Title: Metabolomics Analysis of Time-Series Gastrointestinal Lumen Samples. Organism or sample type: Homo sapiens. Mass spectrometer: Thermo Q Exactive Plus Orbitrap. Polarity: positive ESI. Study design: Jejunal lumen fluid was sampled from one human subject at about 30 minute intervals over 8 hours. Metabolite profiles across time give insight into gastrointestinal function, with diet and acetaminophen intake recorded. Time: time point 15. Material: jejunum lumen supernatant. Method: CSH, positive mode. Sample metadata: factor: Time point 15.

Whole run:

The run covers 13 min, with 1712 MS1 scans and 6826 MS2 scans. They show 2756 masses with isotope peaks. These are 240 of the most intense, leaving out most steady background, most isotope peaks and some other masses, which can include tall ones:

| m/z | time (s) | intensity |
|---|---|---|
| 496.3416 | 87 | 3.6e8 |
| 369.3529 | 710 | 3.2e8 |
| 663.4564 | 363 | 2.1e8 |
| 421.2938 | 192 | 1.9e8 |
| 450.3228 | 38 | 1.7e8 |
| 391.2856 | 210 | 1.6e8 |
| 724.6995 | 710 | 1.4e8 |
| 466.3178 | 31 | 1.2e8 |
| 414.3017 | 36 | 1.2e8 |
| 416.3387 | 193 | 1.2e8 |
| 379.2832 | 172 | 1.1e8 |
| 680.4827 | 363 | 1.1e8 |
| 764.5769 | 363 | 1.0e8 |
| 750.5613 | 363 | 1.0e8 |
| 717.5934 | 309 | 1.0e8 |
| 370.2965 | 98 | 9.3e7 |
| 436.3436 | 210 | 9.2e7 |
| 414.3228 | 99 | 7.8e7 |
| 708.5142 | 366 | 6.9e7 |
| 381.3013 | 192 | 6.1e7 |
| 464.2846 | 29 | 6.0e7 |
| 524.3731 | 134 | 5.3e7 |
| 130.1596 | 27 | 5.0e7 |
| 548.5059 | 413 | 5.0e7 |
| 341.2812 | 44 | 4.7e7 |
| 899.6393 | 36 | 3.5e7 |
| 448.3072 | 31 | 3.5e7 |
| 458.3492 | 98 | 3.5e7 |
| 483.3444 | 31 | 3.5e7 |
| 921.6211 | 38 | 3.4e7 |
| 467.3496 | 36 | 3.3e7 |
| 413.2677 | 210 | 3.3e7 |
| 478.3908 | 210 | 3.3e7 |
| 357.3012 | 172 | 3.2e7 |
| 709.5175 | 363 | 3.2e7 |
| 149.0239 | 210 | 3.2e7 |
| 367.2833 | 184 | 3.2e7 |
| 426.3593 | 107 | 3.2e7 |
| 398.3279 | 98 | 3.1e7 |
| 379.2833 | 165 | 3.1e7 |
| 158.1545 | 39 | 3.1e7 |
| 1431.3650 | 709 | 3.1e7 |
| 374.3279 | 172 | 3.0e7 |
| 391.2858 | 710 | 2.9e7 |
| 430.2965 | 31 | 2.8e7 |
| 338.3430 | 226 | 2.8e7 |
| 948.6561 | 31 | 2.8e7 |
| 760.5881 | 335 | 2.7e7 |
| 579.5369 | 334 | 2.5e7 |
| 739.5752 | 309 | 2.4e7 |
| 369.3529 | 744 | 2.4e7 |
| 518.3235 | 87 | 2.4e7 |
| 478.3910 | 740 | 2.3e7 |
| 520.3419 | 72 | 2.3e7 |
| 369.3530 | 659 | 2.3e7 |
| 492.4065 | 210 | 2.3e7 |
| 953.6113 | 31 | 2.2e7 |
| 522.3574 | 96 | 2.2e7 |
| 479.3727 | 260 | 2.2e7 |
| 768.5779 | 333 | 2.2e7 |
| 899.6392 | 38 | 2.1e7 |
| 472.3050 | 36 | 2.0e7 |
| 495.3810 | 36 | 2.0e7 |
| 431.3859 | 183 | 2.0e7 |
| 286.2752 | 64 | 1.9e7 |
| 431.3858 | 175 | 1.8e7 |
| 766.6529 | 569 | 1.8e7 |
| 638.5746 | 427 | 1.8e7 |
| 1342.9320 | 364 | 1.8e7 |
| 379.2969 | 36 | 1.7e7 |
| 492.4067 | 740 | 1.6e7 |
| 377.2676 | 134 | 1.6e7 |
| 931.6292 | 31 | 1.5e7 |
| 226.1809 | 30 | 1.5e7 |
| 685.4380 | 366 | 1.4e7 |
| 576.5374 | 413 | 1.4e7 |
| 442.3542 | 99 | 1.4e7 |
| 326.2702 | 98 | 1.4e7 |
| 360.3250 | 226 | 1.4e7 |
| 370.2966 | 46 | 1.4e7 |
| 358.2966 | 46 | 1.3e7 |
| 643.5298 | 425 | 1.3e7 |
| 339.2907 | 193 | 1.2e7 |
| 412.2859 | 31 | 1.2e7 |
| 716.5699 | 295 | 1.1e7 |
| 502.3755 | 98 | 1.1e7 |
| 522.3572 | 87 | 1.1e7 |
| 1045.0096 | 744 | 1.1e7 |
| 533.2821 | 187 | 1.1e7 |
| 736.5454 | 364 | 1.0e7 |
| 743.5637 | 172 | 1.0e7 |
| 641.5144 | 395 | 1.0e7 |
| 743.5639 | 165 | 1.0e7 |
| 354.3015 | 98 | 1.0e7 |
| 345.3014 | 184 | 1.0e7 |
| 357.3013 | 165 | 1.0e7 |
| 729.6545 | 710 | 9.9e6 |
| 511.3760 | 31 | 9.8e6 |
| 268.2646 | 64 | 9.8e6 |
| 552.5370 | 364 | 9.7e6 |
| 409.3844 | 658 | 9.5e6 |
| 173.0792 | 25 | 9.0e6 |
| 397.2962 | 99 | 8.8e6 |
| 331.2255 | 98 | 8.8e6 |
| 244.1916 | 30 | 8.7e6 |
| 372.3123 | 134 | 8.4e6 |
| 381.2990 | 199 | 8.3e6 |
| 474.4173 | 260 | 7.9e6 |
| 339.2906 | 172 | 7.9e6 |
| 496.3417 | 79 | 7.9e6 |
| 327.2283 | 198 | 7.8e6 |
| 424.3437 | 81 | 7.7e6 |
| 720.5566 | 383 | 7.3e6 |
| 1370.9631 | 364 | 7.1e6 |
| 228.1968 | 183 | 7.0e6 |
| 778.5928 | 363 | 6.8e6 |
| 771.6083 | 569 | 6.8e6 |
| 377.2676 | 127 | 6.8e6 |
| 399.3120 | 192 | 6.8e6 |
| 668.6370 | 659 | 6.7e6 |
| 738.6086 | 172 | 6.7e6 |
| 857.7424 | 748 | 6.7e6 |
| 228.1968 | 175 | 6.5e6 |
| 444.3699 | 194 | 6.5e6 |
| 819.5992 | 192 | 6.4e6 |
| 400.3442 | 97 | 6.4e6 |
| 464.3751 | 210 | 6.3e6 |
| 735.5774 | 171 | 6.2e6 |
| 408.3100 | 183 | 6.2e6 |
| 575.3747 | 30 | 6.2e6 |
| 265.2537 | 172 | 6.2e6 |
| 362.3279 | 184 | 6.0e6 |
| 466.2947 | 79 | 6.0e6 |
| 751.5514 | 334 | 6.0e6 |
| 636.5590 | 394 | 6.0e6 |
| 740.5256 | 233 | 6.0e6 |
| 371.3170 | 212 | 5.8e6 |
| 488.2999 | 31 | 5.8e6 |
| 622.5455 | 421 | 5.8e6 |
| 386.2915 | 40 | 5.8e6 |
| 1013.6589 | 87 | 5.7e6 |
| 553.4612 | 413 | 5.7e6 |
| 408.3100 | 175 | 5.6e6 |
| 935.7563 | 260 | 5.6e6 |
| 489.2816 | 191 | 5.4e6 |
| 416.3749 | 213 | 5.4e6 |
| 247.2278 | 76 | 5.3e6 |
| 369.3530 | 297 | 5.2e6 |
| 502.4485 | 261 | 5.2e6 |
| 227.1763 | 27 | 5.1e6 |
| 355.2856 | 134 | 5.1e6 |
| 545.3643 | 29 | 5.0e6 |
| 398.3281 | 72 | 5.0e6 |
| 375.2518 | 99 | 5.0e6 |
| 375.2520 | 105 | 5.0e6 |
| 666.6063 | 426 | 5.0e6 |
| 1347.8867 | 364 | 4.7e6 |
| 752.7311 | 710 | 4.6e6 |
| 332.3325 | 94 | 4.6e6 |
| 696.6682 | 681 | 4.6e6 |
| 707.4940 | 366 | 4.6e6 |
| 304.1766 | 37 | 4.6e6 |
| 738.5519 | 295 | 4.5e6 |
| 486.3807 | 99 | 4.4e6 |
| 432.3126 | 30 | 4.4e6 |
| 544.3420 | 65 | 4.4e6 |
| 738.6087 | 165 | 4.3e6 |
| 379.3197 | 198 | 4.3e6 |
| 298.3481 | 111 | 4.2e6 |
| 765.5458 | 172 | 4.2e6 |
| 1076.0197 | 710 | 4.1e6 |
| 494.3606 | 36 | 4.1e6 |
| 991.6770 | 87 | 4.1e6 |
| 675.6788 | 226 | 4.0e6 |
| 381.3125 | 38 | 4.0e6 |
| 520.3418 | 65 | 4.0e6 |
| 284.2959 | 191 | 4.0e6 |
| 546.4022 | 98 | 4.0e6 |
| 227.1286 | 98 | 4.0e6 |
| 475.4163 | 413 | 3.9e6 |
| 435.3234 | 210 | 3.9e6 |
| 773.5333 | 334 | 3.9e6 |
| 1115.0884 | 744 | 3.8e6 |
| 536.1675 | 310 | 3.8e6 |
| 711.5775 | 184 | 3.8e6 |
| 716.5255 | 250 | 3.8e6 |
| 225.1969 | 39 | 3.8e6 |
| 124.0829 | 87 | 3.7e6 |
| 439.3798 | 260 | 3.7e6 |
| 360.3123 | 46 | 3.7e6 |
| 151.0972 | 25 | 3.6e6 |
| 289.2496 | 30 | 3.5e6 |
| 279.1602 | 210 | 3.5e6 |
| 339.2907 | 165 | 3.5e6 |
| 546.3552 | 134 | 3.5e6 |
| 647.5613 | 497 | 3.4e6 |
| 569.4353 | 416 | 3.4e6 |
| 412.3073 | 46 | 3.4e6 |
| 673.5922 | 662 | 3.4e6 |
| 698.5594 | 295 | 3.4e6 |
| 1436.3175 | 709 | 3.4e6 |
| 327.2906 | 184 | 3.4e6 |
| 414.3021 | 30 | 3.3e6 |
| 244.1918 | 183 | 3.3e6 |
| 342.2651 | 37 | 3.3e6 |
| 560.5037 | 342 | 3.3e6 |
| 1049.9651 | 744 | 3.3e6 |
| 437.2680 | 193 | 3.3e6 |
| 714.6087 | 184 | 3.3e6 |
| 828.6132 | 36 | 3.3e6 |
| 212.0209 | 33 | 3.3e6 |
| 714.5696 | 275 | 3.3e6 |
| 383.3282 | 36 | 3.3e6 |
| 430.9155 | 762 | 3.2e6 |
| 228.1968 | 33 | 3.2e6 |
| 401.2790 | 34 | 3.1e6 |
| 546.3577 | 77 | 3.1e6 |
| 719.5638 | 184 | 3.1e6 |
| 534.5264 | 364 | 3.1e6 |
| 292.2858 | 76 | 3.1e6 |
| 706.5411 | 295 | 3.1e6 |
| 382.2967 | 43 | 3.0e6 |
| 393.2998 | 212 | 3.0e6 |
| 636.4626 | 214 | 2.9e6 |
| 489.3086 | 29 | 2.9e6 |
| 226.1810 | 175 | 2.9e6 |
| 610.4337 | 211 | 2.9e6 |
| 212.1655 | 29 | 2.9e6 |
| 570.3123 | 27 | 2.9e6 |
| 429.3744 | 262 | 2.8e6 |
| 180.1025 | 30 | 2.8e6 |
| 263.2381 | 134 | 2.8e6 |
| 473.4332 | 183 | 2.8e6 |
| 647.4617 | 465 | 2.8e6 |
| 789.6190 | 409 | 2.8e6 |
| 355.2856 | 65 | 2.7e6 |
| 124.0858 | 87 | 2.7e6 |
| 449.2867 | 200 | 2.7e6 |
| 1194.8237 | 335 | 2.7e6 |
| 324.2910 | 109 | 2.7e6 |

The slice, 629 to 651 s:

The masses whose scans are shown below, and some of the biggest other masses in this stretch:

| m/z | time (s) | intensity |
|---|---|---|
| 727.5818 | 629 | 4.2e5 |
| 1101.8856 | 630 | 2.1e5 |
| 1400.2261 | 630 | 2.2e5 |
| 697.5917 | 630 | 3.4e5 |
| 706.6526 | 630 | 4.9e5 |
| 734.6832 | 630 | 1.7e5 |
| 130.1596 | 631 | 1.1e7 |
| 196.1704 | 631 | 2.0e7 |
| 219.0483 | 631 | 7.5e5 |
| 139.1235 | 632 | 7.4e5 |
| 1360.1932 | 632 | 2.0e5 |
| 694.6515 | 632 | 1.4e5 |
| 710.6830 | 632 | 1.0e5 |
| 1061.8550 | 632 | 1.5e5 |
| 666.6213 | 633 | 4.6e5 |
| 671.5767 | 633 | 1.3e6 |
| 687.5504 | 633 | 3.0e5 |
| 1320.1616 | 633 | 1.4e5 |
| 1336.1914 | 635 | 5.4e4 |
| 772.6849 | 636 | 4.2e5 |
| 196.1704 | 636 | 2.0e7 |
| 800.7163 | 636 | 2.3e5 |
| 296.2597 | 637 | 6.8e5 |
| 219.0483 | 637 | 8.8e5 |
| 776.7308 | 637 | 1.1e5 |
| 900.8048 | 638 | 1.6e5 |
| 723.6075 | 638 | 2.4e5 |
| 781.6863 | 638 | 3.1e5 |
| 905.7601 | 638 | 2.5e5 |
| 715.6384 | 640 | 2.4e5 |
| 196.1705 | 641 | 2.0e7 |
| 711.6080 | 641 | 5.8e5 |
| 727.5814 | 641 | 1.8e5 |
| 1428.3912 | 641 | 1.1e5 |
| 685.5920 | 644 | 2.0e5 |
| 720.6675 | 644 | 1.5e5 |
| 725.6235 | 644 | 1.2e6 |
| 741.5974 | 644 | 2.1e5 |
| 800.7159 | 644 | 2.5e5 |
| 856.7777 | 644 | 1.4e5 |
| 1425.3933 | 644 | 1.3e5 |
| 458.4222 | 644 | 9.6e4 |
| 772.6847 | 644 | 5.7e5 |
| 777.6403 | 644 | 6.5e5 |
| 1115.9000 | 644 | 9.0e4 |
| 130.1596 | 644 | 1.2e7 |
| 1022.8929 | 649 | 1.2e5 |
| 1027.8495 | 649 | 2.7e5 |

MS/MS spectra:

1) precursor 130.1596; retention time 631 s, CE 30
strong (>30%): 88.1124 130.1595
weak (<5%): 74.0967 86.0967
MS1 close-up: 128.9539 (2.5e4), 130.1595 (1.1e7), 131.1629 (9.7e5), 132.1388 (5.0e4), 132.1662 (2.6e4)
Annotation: Ion formula C8H20N+; adduct and structure open. Class: Organonitrogen compounds.
Fragment ions:
- 130.1595 precursor
- 88.1124 C5H14N+ (C3H6 lost)
- 74.0967 C4H12N+ (C4H8 lost)

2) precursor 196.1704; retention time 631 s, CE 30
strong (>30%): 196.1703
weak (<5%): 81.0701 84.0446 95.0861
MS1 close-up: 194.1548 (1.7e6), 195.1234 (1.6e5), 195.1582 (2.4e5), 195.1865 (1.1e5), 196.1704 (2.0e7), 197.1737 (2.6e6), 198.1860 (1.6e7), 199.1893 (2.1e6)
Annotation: Ion formula C12H22NO+; adduct and structure open.
Fragment ions:
- 196.1703 precursor
- 95.0861 C7H11+
- 84.0446 C4H6NO+
- 81.0701 C6H9+

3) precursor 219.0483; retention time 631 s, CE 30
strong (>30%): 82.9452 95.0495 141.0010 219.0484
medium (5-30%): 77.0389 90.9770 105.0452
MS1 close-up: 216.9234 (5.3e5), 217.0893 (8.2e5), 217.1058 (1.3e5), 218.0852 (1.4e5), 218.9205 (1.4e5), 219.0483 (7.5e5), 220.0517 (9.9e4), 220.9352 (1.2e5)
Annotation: [M+H]+ of C12H10O2S: Diphenylsulfone, O=S(=O)(c1ccccc1)c1ccccc1.
Candidates for C12H10O2S [M+H]+, with the chance of each:
- Diphenylsulfone, O=S(=O)(c1ccccc1)c1ccccc1 (0.91)
- not listed (0.09)
Fragment ions:
- 219.0484 precursor
- 141.0010 C6H5O2S+ (C6H6 lost)
- 95.0495 C6H7O+
- 77.0389 C6H5+ phenyl

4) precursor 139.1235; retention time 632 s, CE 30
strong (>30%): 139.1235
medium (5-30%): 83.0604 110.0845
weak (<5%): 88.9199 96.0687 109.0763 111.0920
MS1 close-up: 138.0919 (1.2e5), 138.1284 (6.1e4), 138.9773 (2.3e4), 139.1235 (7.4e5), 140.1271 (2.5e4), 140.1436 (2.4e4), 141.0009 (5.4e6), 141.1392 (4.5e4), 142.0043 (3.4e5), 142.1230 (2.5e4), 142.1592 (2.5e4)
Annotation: Ion formula C8H15N2+; adduct and structure open.
Candidates, with the chance of each:
- C4mim, CCCCn1cc[n+](C)c1 as [M]+ (0.20)
- 5-butan-2-yl-2-methyl-1H-imidazole, CCC(C)c1cnc(C)[nH]1 as [M+H]+ (0.09)
- 5-butan-2-yl-1-methylimidazole, CCC(C)c1cncn1C as [M+H]+ (0.05)
- not listed (0.66)
Fragment ions:
- 139.1235 precursor
- 111.0920 C6H11N2+ (C2H4 lost)
- 109.0763 C6H9N2+ (C2H6 lost)
- 83.0604 C4H7N2+ (C4H8 lost)

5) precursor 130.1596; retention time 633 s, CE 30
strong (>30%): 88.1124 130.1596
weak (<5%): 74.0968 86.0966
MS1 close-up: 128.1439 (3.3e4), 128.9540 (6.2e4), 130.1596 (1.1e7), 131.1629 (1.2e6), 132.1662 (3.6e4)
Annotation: Ion formula C8H20N+; adduct and structure open. Class: Organonitrogen compounds.
Fragment ions:
- 130.1596 precursor
- 88.1124 C5H14N+ (C3H6 lost)
- 74.0968 C4H12N+ (C4H8 lost)

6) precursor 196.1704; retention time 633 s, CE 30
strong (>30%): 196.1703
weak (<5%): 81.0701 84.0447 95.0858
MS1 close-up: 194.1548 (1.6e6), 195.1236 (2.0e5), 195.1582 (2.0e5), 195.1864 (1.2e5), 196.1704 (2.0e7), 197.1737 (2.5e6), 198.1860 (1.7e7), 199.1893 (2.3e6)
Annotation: Ion formula C12H22NO+; adduct and structure open.
Fragment ions:
- 196.1703 precursor
- 95.0858 C7H11+
- 84.0447 C4H6NO+
- 81.0701 C6H9+

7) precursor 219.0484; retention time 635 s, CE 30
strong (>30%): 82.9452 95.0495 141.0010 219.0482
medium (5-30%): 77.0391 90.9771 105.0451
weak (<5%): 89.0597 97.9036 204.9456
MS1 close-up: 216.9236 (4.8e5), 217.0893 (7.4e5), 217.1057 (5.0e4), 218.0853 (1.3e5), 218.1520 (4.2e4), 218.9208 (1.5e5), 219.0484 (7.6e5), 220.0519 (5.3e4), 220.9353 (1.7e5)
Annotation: [M+H]+ of C12H10O2S: Diphenylsulfone, O=S(=O)(c1ccccc1)c1ccccc1. Class: Benzene and substituted derivatives.
Candidates for C12H10O2S [M+H]+, with the chance of each:
- Diphenylsulfone, O=S(=O)(c1ccccc1)c1ccccc1 (0.91)
- not listed (0.09)
Fragment ions:
- 219.0482 precursor
- 141.0010 C6H5O2S+ (C6H6 lost)
- 95.0495 C6H7O+
- 77.0391 C6H5+ phenyl

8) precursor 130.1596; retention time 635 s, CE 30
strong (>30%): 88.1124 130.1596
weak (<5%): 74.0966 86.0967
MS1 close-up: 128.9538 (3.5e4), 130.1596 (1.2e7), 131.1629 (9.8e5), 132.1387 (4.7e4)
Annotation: Ion formula C8H20N+; adduct and structure open.
Fragment ions:
- 130.1596 precursor
- 88.1124 C5H14N+ (C3H6 lost)
- 86.0967 C5H12N+ (C3H8 lost)
- 74.0966 C4H12N+ (C4H8 lost)

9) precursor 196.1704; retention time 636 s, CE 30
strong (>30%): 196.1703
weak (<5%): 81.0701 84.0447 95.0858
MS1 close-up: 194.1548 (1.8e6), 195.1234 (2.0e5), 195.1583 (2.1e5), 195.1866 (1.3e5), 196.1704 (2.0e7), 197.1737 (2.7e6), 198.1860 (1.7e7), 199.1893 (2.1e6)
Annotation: Ion formula C12H22NO+; adduct and structure open.
Fragment ions:
- 196.1703 precursor
- 95.0858 C7H11+
- 84.0447 C4H6NO+
- 81.0701 C6H9+

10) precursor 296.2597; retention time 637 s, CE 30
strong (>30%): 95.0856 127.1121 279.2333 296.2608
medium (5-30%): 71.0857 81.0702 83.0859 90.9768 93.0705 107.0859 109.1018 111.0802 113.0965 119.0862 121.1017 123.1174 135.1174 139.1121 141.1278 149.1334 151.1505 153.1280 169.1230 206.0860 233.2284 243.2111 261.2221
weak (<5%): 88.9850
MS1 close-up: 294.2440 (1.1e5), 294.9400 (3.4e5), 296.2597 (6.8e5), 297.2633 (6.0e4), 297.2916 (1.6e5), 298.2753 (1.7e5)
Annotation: Ion formula C18H34NO2+; adduct and structure open.
Fragment ions:
- 296.2608 precursor
- 279.2333 C18H31O2+ (NH3 lost)
- 261.2221 C18H29O+ (H2O + NH3 lost)
- 243.2111 C18H27+ (2 H2O + NH3 lost)
- 169.1230 C10H17O2+
- 153.1280 C10H17O+
- 149.1334 C11H17+
- 141.1278 C9H17O+
- 139.1121 C9H15O+
- 135.1174 C10H15+
- 127.1121 C8H15O+
- 123.1174 C9H15+
- 121.1017 C9H13+
- 119.0862 C9H11+
- 113.0965 C7H13O+
- 111.0802 C7H11O+
- 109.1018 C8H13+
- 107.0859 C8H11+
- 95.0856 C7H11+
- 93.0705 C7H9+
- 83.0859 C6H11+
- 81.0702 C6H9+
- 71.0857 C5H11+

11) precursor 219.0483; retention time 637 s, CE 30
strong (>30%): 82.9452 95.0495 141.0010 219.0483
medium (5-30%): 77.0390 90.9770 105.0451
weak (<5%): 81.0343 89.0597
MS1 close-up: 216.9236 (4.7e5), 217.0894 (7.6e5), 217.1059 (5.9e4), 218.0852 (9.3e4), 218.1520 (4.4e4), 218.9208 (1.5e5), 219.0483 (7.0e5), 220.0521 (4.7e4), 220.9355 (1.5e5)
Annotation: [M+H]+ of C12H10O2S: Diphenylsulfone, O=S(=O)(c1ccccc1)c1ccccc1.
Candidates for C12H10O2S [M+H]+, with the chance of each:
- Diphenylsulfone, O=S(=O)(c1ccccc1)c1ccccc1 (0.91)
- not listed (0.09)
Fragment ions:
- 219.0483 precursor
- 141.0010 C6H5O2S+ (C6H6 lost)
- 95.0495 C6H7O+
- 77.0390 C6H5+ phenyl

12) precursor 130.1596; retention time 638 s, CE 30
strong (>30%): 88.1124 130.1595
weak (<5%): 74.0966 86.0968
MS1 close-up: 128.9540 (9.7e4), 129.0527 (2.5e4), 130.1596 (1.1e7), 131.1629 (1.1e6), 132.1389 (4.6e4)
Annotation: Ion formula C8H20N+; adduct and structure open.
Fragment ions:
- 130.1595 precursor
- 88.1124 C5H14N+ (C3H6 lost)

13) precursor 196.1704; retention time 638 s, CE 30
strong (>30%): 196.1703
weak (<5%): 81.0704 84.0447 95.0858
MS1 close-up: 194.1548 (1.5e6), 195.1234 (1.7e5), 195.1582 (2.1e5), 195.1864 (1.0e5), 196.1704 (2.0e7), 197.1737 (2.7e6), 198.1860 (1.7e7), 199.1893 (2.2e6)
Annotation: Ion formula C12H22NO+; adduct and structure open.
Fragment ions:
- 196.1703 precursor
- 95.0858 C7H11+
- 84.0447 C4H6NO+
- 81.0704 C6H9+

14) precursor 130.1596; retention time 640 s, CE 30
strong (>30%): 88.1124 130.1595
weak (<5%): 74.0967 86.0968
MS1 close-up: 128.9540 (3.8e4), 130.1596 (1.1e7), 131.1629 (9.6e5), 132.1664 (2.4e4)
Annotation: Ion formula C8H20N+; adduct and structure open.
Fragment ions:
- 130.1595 precursor
- 88.1124 C5H14N+ (C3H6 lost)
- 74.0967 C4H12N+ (C4H8 lost)

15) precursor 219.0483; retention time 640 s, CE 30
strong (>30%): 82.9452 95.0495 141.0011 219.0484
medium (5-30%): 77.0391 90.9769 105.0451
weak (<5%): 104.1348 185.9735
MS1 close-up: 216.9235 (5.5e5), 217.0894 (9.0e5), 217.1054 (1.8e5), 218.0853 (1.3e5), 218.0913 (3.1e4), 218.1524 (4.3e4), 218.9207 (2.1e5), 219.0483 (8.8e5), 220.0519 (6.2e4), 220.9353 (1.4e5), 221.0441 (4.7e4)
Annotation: [M+H]+ of C12H10O2S: Diphenylsulfone, O=S(=O)(c1ccccc1)c1ccccc1.
Candidates for C12H10O2S [M+H]+, with the chance of each:
- Diphenylsulfone, O=S(=O)(c1ccccc1)c1ccccc1 (0.91)
- not listed (0.09)
Fragment ions:
- 219.0484 precursor
- 141.0011 C6H5O2S+ (C6H6 lost)
- 95.0495 C6H7O+
- 77.0391 C6H5+ phenyl

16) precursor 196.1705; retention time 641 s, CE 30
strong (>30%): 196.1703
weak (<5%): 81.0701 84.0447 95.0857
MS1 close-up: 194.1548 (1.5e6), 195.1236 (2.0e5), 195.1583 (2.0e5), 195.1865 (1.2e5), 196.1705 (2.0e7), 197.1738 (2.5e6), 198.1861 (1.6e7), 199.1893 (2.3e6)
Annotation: Ion formula C12H22NO+; adduct and structure open.
Fragment ions:
- 196.1703 precursor
- 95.0857 C7H11+
- 84.0447 C4H6NO+
- 81.0701 C6H9+

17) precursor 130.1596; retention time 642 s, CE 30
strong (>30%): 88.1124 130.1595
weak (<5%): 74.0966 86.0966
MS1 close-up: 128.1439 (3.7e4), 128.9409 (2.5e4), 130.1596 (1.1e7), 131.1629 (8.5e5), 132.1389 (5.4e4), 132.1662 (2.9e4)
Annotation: Ion formula C8H20N+; adduct and structure open.
Fragment ions:
- 130.1595 precursor
- 88.1124 C5H14N+ (C3H6 lost)
- 74.0966 C4H12N+ (C4H8 lost)

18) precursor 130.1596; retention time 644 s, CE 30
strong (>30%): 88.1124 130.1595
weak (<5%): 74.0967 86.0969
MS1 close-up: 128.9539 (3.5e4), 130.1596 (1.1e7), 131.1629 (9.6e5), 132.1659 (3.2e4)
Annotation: Ion formula C8H20N+; adduct and structure open.
Fragment ions:
- 130.1595 precursor
- 88.1124 C5H14N+ (C3H6 lost)
- 74.0967 C4H12N+ (C4H8 lost)

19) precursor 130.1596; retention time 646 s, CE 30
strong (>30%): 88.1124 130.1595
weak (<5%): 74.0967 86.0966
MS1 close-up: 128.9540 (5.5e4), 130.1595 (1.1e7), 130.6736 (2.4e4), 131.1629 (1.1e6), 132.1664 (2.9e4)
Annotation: Ion formula C8H20N+; adduct and structure open. Class: Organonitrogen compounds.
Fragment ions:
- 130.1595 precursor
- 88.1124 C5H14N+ (C3H6 lost)
- 74.0967 C4H12N+ (C4H8 lost)

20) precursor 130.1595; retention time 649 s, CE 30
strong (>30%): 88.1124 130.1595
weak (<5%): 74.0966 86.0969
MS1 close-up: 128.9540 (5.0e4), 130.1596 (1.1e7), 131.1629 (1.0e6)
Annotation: Ion formula C8H20N+; adduct and structure open.
Fragment ions:
- 130.1595 precursor
- 88.1124 C5H14N+ (C3H6 lost)
- 74.0966 C4H12N+ (C4H8 lost)

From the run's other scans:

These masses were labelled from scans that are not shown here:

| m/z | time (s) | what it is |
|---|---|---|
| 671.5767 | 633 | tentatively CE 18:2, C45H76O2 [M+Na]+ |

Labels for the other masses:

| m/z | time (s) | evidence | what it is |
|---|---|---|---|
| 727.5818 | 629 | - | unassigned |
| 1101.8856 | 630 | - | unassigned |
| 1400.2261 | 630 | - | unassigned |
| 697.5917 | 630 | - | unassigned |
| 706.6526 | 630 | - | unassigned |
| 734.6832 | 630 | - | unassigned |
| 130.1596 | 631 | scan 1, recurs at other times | C8H20N+ (perhaps background, or a peak's tail) |
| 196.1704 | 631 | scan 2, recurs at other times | C12H22NO+ (perhaps background, or a peak's tail) |
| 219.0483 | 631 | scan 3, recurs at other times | Diphenylsulfone, C12H10O2S [M+H]+, usually a lab contaminant (perhaps background, or a peak's tail) |
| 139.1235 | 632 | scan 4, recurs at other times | C8H15N2+ (perhaps background, or a peak's tail) |
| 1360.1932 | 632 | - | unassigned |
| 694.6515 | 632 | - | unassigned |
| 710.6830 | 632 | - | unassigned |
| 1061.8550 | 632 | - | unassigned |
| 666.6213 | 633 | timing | probably [M+NH4]+ of the molecule that gives 671.5767 (tentatively CE 18:2) |
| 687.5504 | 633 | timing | probably [M+K]+ of the molecule that gives 671.5767 (tentatively CE 18:2) |
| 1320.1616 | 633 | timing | probably [2M+Na]+ of the molecule that gives 671.5767 (tentatively CE 18:2) |
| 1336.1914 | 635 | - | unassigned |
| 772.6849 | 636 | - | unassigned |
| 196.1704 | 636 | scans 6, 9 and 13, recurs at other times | C12H22NO+ (perhaps background, or a peak's tail) |
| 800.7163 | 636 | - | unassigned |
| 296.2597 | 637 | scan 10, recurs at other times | C18H34NO2+ (perhaps background, or a peak's tail) |
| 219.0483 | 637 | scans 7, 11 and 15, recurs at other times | Diphenylsulfone, C12H10O2S [M+H]+, usually a lab contaminant (perhaps background, or a peak's tail) |
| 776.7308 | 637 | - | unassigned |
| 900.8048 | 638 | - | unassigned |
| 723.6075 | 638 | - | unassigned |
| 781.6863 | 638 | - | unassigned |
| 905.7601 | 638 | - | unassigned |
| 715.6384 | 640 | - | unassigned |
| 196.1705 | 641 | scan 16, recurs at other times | C12H22NO+ (perhaps background, or a peak's tail) |
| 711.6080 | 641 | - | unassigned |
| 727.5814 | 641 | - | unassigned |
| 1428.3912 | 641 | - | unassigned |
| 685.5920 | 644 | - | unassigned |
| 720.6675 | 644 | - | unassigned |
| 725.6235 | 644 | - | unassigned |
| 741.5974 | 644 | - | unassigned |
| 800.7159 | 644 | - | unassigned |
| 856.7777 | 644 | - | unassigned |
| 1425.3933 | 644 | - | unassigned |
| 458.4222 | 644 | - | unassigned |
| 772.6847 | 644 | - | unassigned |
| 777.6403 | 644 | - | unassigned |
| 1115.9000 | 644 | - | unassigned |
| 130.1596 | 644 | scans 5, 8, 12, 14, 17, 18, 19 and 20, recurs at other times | C8H20N+ (perhaps background, or a peak's tail) |
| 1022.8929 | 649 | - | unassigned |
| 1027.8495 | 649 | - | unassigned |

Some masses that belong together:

- At 633 s, 4 masses probably come from one molecule, tentatively CE 18:2 (C45H76O2): 671.5767 [M+Na]+, 666.6213 [M+NH4]+, 687.5504 [M+K]+ and 1320.1616 [2M+Na]+.